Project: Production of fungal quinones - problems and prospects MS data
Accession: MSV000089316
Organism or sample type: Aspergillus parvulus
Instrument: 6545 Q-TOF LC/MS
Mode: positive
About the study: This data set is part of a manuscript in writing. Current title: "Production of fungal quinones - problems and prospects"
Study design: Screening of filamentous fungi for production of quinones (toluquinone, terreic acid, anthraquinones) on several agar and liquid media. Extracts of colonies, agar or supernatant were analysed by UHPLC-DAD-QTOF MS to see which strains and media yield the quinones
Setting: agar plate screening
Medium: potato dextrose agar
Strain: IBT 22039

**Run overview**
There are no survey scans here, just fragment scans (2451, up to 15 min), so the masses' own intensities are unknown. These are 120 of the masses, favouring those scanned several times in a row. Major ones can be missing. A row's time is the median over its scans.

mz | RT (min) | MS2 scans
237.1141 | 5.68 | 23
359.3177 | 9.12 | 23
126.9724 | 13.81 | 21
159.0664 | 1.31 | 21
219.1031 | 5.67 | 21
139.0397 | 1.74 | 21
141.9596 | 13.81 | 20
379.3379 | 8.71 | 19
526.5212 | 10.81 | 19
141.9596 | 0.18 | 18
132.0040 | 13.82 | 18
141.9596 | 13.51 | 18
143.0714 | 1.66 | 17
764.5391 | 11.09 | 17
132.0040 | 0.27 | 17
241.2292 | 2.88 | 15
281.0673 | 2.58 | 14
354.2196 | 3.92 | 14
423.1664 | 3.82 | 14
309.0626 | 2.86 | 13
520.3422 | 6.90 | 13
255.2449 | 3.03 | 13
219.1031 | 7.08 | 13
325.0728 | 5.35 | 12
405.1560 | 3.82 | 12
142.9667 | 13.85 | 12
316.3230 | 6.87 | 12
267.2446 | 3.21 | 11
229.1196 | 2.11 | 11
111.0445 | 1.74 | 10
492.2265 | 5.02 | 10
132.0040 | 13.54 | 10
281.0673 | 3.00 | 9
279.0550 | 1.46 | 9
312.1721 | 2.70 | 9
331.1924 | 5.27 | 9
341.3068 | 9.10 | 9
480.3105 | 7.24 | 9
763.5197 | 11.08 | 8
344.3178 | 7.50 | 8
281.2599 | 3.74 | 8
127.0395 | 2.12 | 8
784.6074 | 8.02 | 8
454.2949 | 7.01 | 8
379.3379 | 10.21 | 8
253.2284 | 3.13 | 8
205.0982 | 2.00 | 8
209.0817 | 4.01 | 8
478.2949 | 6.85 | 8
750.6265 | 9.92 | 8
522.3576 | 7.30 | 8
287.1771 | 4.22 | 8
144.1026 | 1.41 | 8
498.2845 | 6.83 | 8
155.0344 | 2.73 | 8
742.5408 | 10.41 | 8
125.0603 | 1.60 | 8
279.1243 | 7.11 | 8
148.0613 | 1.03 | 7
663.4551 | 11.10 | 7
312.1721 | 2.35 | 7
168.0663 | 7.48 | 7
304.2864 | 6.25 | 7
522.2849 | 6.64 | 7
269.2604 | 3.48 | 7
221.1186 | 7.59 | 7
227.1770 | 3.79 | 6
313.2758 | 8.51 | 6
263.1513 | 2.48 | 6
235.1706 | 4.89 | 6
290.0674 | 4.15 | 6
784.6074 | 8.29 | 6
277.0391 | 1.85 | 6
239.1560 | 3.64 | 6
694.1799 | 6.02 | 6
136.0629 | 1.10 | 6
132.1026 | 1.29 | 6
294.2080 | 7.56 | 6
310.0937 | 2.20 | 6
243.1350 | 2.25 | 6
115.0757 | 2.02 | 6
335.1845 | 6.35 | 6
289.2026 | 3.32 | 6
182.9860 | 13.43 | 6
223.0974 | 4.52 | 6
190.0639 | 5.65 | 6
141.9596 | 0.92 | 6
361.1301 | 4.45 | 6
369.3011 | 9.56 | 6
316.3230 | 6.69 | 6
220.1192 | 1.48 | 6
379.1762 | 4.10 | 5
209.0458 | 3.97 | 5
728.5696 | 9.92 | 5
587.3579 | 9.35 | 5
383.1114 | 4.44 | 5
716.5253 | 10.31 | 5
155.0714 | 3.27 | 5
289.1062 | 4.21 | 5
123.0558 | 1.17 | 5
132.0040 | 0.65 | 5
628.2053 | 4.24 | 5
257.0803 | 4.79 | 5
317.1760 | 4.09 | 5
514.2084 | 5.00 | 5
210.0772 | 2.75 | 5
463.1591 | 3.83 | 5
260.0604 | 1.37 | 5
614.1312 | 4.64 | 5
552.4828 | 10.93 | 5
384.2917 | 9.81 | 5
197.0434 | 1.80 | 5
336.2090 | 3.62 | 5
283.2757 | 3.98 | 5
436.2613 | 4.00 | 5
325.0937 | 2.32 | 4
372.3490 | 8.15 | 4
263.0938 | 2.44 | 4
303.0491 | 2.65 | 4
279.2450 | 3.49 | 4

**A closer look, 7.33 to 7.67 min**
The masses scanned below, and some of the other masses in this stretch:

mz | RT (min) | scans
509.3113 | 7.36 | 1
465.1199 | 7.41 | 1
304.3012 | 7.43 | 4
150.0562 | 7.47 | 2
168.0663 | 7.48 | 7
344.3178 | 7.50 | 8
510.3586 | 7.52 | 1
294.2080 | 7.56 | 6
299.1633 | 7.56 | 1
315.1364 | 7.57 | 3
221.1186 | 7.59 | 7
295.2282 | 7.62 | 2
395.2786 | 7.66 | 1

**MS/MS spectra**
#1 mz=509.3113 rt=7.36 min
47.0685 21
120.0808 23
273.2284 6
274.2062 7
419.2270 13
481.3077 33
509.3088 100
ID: Tentative composition C27H42N4NaO4+. Another ion of the same compound would help confirm this.

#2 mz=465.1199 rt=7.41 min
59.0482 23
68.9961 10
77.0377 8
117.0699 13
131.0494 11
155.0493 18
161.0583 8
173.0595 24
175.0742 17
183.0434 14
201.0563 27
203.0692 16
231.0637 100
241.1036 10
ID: Tentative composition C25H21O9+. Estimated probability 0.80.
Fragment ions: 231.0637: C13H11O4+ | 203.0692: C12H11O3+ | 183.0434: C12H7O2+ | 175.0742: C11H11O2+ | 173.0595: C11H9O2+ | 161.0583: C10H9O2+ | 117.0699: C9H9+ | 77.0377: C6H5+ | 68.9961: C3HO2+ | 59.0482: C3H7O+

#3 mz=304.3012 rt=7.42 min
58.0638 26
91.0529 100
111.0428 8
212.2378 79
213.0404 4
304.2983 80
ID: Benzododecinium, CCCCCCCCCCCC[N+](C)(C)Cc1ccccc1 or a close isomer (C21H38N, [M]+). Estimated probability 0.96. Class: Benzene and substituted derivatives.
Fragment ions: 304.2983: C21H38N+ precursor | 91.0529: C7H7+ | 58.0638: C3H8N+

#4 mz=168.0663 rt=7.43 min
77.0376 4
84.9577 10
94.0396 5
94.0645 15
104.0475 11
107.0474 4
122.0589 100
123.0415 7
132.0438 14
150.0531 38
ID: Ion C8H10NO3+, likely [M+H]+ of C8H9NO3; structure open. Estimated probability 0.95.
Fragment ions: 150.0531: C8H8NO2+ loss of H2O | 132.0438: C8H6NO+ loss of 2 H2O | 122.0589: C7H8NO+ loss of CH2O2 | 107.0474: C7H7O+ loss of CH3NO2 | 94.0645: C6H8N+ loss of C2H2O3 | 77.0376: C6H5+ loss of C2H5NO3

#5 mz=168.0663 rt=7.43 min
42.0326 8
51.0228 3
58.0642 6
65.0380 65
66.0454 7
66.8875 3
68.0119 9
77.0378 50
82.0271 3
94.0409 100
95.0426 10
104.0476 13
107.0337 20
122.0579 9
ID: Ion formula C8H10NO3+; adduct and structure open. Estimated probability 1.00.
Fragment ions: 94.0409: C6H6O+• | 77.0378: C6H5+ loss of C2H5NO3 | 68.0119: C3H2NO+ | 65.0380: C5H5+ | 42.0326: C2H4N+

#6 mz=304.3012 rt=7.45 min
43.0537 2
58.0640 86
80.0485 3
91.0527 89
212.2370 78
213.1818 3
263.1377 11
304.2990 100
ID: Benzododecinium, CCCCCCCCCCCC[N+](C)(C)Cc1ccccc1 or a close isomer (C21H38N, [M]+). Estimated probability 0.96. Class: Benzene and substituted derivatives.
Fragment ions: 304.2990: C21H38N+ precursor | 212.2370: C14H30N+ loss of C7H8 | 91.0527: C7H7+ | 58.0640: C3H8N+

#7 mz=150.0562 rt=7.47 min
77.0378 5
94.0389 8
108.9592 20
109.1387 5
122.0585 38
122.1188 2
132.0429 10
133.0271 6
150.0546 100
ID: Elutes with scan 4, and the two masses fit one molecule, C8H9NO3, as [M+H]+ there and [M+H-H2O]+ here. The ion is then C8H8NO2+.
Fragment ions: 150.0546: C8H8NO2+ precursor | 133.0271: C8H5O2+ loss of NH3 | 132.0429: C8H6NO+ loss of H2O | 122.0585: C7H8NO+ loss of CO | 77.0378: C6H5+ loss of C2H3NO2
Candidates for C8H7NO2 [M+H]+, with the chance of each: 0.28 2H-1,4-Benzoxazin-3(4H)-one, O=C1COc2ccccc2N1 | 0.05 3,3a-dihydro-1H-indole-2,4-dione, O=C1CC2C(=O)C=CC=C2N1 | 0.04 dopaminechrome (keto form), O=C1C=C2CCNC2=CC1=O | 0.63 something else

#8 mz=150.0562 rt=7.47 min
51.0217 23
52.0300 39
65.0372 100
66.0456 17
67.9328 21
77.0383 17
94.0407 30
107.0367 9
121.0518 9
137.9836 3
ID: Elutes with scan 4, and the two masses fit one molecule, C8H9NO3, as [M+H]+ there and [M+H-H2O]+ here. That would make the ion C8H8NO2+.
Fragment ions: 94.0407: C6H6O+• | 77.0383: C6H5+ loss of C2H3NO2 | 65.0372: C5H5+ loss of C3H3NO2 | 51.0217: C4H3+ loss of C4H5NO2

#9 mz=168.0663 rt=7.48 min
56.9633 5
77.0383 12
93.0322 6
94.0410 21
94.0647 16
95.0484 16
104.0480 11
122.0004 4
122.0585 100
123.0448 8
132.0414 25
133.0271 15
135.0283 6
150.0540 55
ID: Ion C8H10NO3+, likely [M+H]+ of C8H9NO3; structure open. Estimated probability 0.94.
Fragment ions: 150.0540: C8H8NO2+ loss of H2O | 133.0271: C8H5O2+ loss of H2O + NH3 | 122.0585: C7H8NO+ loss of CH2O2 | 104.0480: C7H6N+ loss of CH2O2 + H2O | 95.0484: C6H7O+ loss of C2H3NO2 | 94.0647: C6H8N+ loss of C2H2O3 | 94.0410: C6H6O+• | 93.0322: C6H5O+ loss of C2H5NO2 | 77.0383: C6H5+ loss of C2H5NO3

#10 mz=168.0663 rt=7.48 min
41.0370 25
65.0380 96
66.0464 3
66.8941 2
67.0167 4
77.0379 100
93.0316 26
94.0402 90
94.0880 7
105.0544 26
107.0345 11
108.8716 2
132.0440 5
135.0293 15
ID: Ion formula C8H10NO3+; adduct and structure open. Estimated probability 1.00.
Fragment ions: 132.0440: C8H6NO+ loss of 2 H2O | 94.0402: C6H6O+• | 77.0379: C6H5+ loss of C2H5NO3 | 67.0167: C4H3O+ | 65.0380: C5H5+

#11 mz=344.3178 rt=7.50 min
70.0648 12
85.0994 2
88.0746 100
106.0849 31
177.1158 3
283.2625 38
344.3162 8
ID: Tentatively N,N-bis(2-hydroxyethyl)hexadecanamide, CCCCCCCCCCCCCCCC(=O)N(CCO)CCO or a related isomer (C20H41NO3, [M+H]+). Estimated probability 0.65. Class: Fatty Acyls.
Fragment ions: 344.3162: C20H42NO3+ precursor | 283.2625: C18H35O2+ loss of C2H7NO | 106.0849: C4H12NO2+ | 88.0746: C4H10NO+ | 70.0648: C4H8N+

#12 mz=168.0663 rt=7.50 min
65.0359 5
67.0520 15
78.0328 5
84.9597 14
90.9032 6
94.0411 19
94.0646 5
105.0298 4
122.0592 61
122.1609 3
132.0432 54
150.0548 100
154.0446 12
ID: Ion C8H10NO3+, likely [M+H]+ of C8H9NO3; structure open. Estimated probability 0.93.
Fragment ions: 150.0548: C8H8NO2+ loss of H2O | 132.0432: C8H6NO+ loss of 2 H2O | 122.0592: C7H8NO+ loss of CH2O2 | 94.0646: C6H8N+ loss of C2H2O3 | 94.0411: C6H6O+• | 78.0328: C5H4N+ loss of C3H6O3

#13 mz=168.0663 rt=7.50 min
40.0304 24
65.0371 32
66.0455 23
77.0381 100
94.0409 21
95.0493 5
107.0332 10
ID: Ion formula C8H10NO3+; adduct and structure open. Estimated probability 1.00.
Fragment ions: 95.0493: C6H7O+ loss of C2H3NO2 | 94.0409: C6H6O+• | 77.0381: C6H5+ loss of C2H5NO3 | 65.0371: C5H5+

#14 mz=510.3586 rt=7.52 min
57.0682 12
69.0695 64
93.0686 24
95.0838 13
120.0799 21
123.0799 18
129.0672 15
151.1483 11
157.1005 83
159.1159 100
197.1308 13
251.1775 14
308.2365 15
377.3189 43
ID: Low-mass fragments fit 159.1159 C12H15+, 157.1005 C12H13+, 123.0799 C8H11O+, 120.0799 C8H10N+, 93.0686 C7H9+, 69.0695 C5H9+. Formula candidates: C25H53NO7P+, score 0.29; C32H48NO4+, score 0.09.

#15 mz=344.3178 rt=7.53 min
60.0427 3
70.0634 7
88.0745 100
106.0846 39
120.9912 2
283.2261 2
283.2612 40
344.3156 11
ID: Tentatively N,N-bis(2-hydroxyethyl)hexadecanamide, CCCCCCCCCCCCCCCC(=O)N(CCO)CCO or a related isomer (C20H41NO3, [M+H]+). Estimated probability 0.65. Class: Fatty Acyls.
Fragment ions: 344.3156: C20H42NO3+ precursor | 283.2612: C18H35O2+ loss of C2H7NO | 106.0846: C4H12NO2+ | 88.0745: C4H10NO+

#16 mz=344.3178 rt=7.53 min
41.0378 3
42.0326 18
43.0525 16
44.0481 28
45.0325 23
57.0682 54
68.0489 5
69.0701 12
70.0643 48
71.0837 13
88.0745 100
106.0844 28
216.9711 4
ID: Tentatively N,N-bis(2-hydroxyethyl)hexadecanamide, CCCCCCCCCCCCCCCC(=O)N(CCO)CCO or a related isomer (C20H41NO3, [M+H]+). Estimated probability 0.61. Class: Fatty Acyls.
Fragment ions: 88.0745: C4H10NO+ | 70.0643: C4H8N+ | 69.0701: C5H9+ | 68.0489: C4H6N+ | 45.0325: C2H5O+ | 42.0326: C2H4N+

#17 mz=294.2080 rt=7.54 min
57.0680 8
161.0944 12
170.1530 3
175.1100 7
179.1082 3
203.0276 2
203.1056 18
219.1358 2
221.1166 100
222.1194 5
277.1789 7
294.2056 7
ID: Ion formula C17H28NO3+; adduct and structure open. Estimated probability 1.00. Class: Benzene and substituted derivatives.
Fragment ions: 294.2056: C17H28NO3+ precursor | 277.1789: C17H25O3+ loss of NH3 | 221.1166: C13H17O3+ loss of C4H11N | 175.1100: C12H15O+ | 161.0944: C11H13O+

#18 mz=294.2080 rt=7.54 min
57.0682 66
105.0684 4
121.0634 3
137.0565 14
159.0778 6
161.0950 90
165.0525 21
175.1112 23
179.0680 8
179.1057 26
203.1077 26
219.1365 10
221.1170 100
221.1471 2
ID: Ion formula C17H28NO3+; adduct and structure open. Estimated probability 1.00.
Fragment ions: 221.1170: C13H17O3+ loss of C4H11N | 219.1365: C14H19O2+ loss of C3H9NO | 179.1057: C11H15O2+ | 179.0680: C10H11O3+ | 175.1112: C12H15O+ | 165.0525: C9H9O3+ | 161.0950: C11H13O+

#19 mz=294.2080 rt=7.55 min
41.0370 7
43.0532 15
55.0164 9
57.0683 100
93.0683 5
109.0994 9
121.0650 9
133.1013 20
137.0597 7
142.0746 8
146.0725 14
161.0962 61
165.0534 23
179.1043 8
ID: Tentative composition C17H28NO3+. Another ion of the same compound would help confirm this.

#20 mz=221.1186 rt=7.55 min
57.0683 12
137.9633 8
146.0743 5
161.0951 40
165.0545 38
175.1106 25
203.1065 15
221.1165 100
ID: Ion formula C13H17O3+; adduct and structure open. A better scan would help confirm this.

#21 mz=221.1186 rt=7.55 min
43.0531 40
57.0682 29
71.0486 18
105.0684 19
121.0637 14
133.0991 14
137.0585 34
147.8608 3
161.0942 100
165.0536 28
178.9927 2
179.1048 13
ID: Ion C13H17O3+, likely [M+H]+ of C13H16O3; structure open. Estimated probability 0.73.
Fragment ions: 179.1048: C11H15O2+ loss of C2H2O | 165.0536: C9H9O3+ loss of C4H8 | 161.0942: C11H13O+ loss of C2H4O2 | 137.0585: C8H9O2+ loss of C5H8O | 121.0637: C8H9O+ | 105.0684: C8H9+ | 71.0486: C4H7O+ | 43.0531: C3H7+

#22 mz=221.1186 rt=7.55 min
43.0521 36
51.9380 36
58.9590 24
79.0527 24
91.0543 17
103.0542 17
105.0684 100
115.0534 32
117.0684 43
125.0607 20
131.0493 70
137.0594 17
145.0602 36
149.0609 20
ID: Ion formula C13H17O3+; adduct and structure open. Estimated probability 0.94.
Fragment ions: 137.0594: C8H9O2+ loss of C5H8O | 117.0684: C9H9+ | 115.0534: C9H7+ | 105.0684: C8H9+ | 103.0542: C8H7+ | 91.0543: C7H7+ | 79.0527: C6H7+
Candidates for C13H16O3 [M+H]+, with the chance of each: 0.13 2-[[2-methoxy-4-[(E)-prop-1-enyl]phenoxy]methyl]oxirane, CC=Cc1ccc(OCC2CO2)c(OC)c1 | 0.87 something else

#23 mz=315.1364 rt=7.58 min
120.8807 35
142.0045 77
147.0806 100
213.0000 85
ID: Tentative composition C17H24KO3+. Another ion of the same compound would help confirm this.

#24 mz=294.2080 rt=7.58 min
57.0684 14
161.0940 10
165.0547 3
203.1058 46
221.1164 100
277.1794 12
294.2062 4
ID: Ion formula C17H28NO3+; adduct and structure open. Estimated probability 1.00. Class: Benzene and substituted derivatives.
Fragment ions: 294.2062: C17H28NO3+ precursor | 277.1794: C17H25O3+ loss of NH3 | 221.1164: C13H17O3+ loss of C4H11N | 161.0940: C11H13O+

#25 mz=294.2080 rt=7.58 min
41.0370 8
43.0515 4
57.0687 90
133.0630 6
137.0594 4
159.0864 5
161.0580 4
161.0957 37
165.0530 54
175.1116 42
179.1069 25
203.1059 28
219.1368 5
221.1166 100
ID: Ion formula C17H28NO3+; adduct and structure open. Estimated probability 1.00.
Fragment ions: 221.1166: C13H17O3+ loss of C4H11N | 219.1368: C14H19O2+ loss of C3H9NO | 175.1116: C12H15O+ | 165.0530: C9H9O3+ | 161.0957: C11H13O+ | 133.0630: C9H9O+ | 57.0687: C4H9+

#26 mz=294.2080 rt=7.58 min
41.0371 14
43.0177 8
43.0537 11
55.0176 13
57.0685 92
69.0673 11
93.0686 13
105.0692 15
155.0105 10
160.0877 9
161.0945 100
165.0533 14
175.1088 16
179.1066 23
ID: Ion formula C17H28NO3+; adduct and structure open. Estimated probability 1.00.
Fragment ions: 165.0533: C9H9O3+ | 161.0945: C11H13O+ | 105.0692: C8H9+ | 93.0686: C7H9+ | 57.0685: C4H9+ | 55.0176: C3H3O+ | 43.0537: C3H7+ | 43.0177: C2H3O+

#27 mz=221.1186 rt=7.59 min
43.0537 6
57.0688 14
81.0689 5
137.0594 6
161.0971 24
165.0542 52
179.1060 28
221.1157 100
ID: Ion formula C13H17O3+; adduct and structure open. Estimated probability 1.00.
Fragment ions: 221.1157: C13H17O3+ precursor | 179.1060: C11H15O2+ loss of C2H2O | 165.0542: C9H9O3+ loss of C4H8 | 137.0594: C8H9O2+ loss of C5H8O | 81.0689: C6H9+ | 57.0688: C4H9+ | 43.0537: C3H7+

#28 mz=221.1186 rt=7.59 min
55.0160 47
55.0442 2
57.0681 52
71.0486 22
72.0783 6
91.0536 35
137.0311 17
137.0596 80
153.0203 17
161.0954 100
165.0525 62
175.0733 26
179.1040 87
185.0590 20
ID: Ion C13H17O3+, likely [M+H]+ of C13H16O3; structure open. Estimated probability 0.74.
Fragment ions: 175.0733: C11H11O2+ loss of C2H6O | 165.0525: C9H9O3+ loss of C4H8 | 161.0954: C11H13O+ loss of C2H4O2 | 137.0596: C8H9O2+ loss of C5H8O | 91.0536: C7H7+ | 71.0486: C4H7O+

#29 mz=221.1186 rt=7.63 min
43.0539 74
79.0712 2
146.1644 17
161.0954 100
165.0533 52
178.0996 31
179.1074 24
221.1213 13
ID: Ion formula C13H17O3+; adduct and structure open. Estimated probability 0.94.
Fragment ions: 165.0533: C9H9O3+ loss of C4H8 | 161.0954: C11H13O+ loss of C2H4O2 | 43.0539: C3H7+

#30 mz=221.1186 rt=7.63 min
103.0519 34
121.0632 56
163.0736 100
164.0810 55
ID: Ion C13H17O3+, likely [M+H]+ of C13H16O3; structure open. Estimated probability 0.83.
Fragment ions: 164.0810: C10H12O2+• | 163.0736: C10H11O2+ loss of C3H6O | 121.0632: C8H9O+

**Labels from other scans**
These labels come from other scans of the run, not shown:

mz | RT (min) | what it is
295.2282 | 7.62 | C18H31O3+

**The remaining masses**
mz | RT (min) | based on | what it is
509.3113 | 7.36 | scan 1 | tentatively C27H42N4NaO4+
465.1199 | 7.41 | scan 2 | tentatively C25H21O9+
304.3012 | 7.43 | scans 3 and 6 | Benzododecinium or an isomer, C21H38N [M]+, usually a lab contaminant
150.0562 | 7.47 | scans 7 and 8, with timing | probably [M+H-H2O]+ of the molecule that gives 168.0663 (C8H9NO3)
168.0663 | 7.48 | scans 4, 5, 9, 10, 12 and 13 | probably C8H9NO3 [M+H]+
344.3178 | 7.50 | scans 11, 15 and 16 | tentatively N,N-bis(2-hydroxyethyl)hexadecanamide or an isomer, C20H41NO3 [M+H]+, usually a lab contaminant
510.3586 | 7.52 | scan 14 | unassigned
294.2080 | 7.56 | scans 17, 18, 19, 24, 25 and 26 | C17H28NO3+
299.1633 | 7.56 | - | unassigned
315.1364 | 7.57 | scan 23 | tentatively C17H24KO3+
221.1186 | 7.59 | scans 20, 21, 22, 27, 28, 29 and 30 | probably C13H16O3 [M+H]+
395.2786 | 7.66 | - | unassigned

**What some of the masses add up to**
- At 7.48 min, 2 masses probably come from one molecule, C8H9NO3: 168.0663 [M+H]+ and 150.0562 [M+H-H2O]+.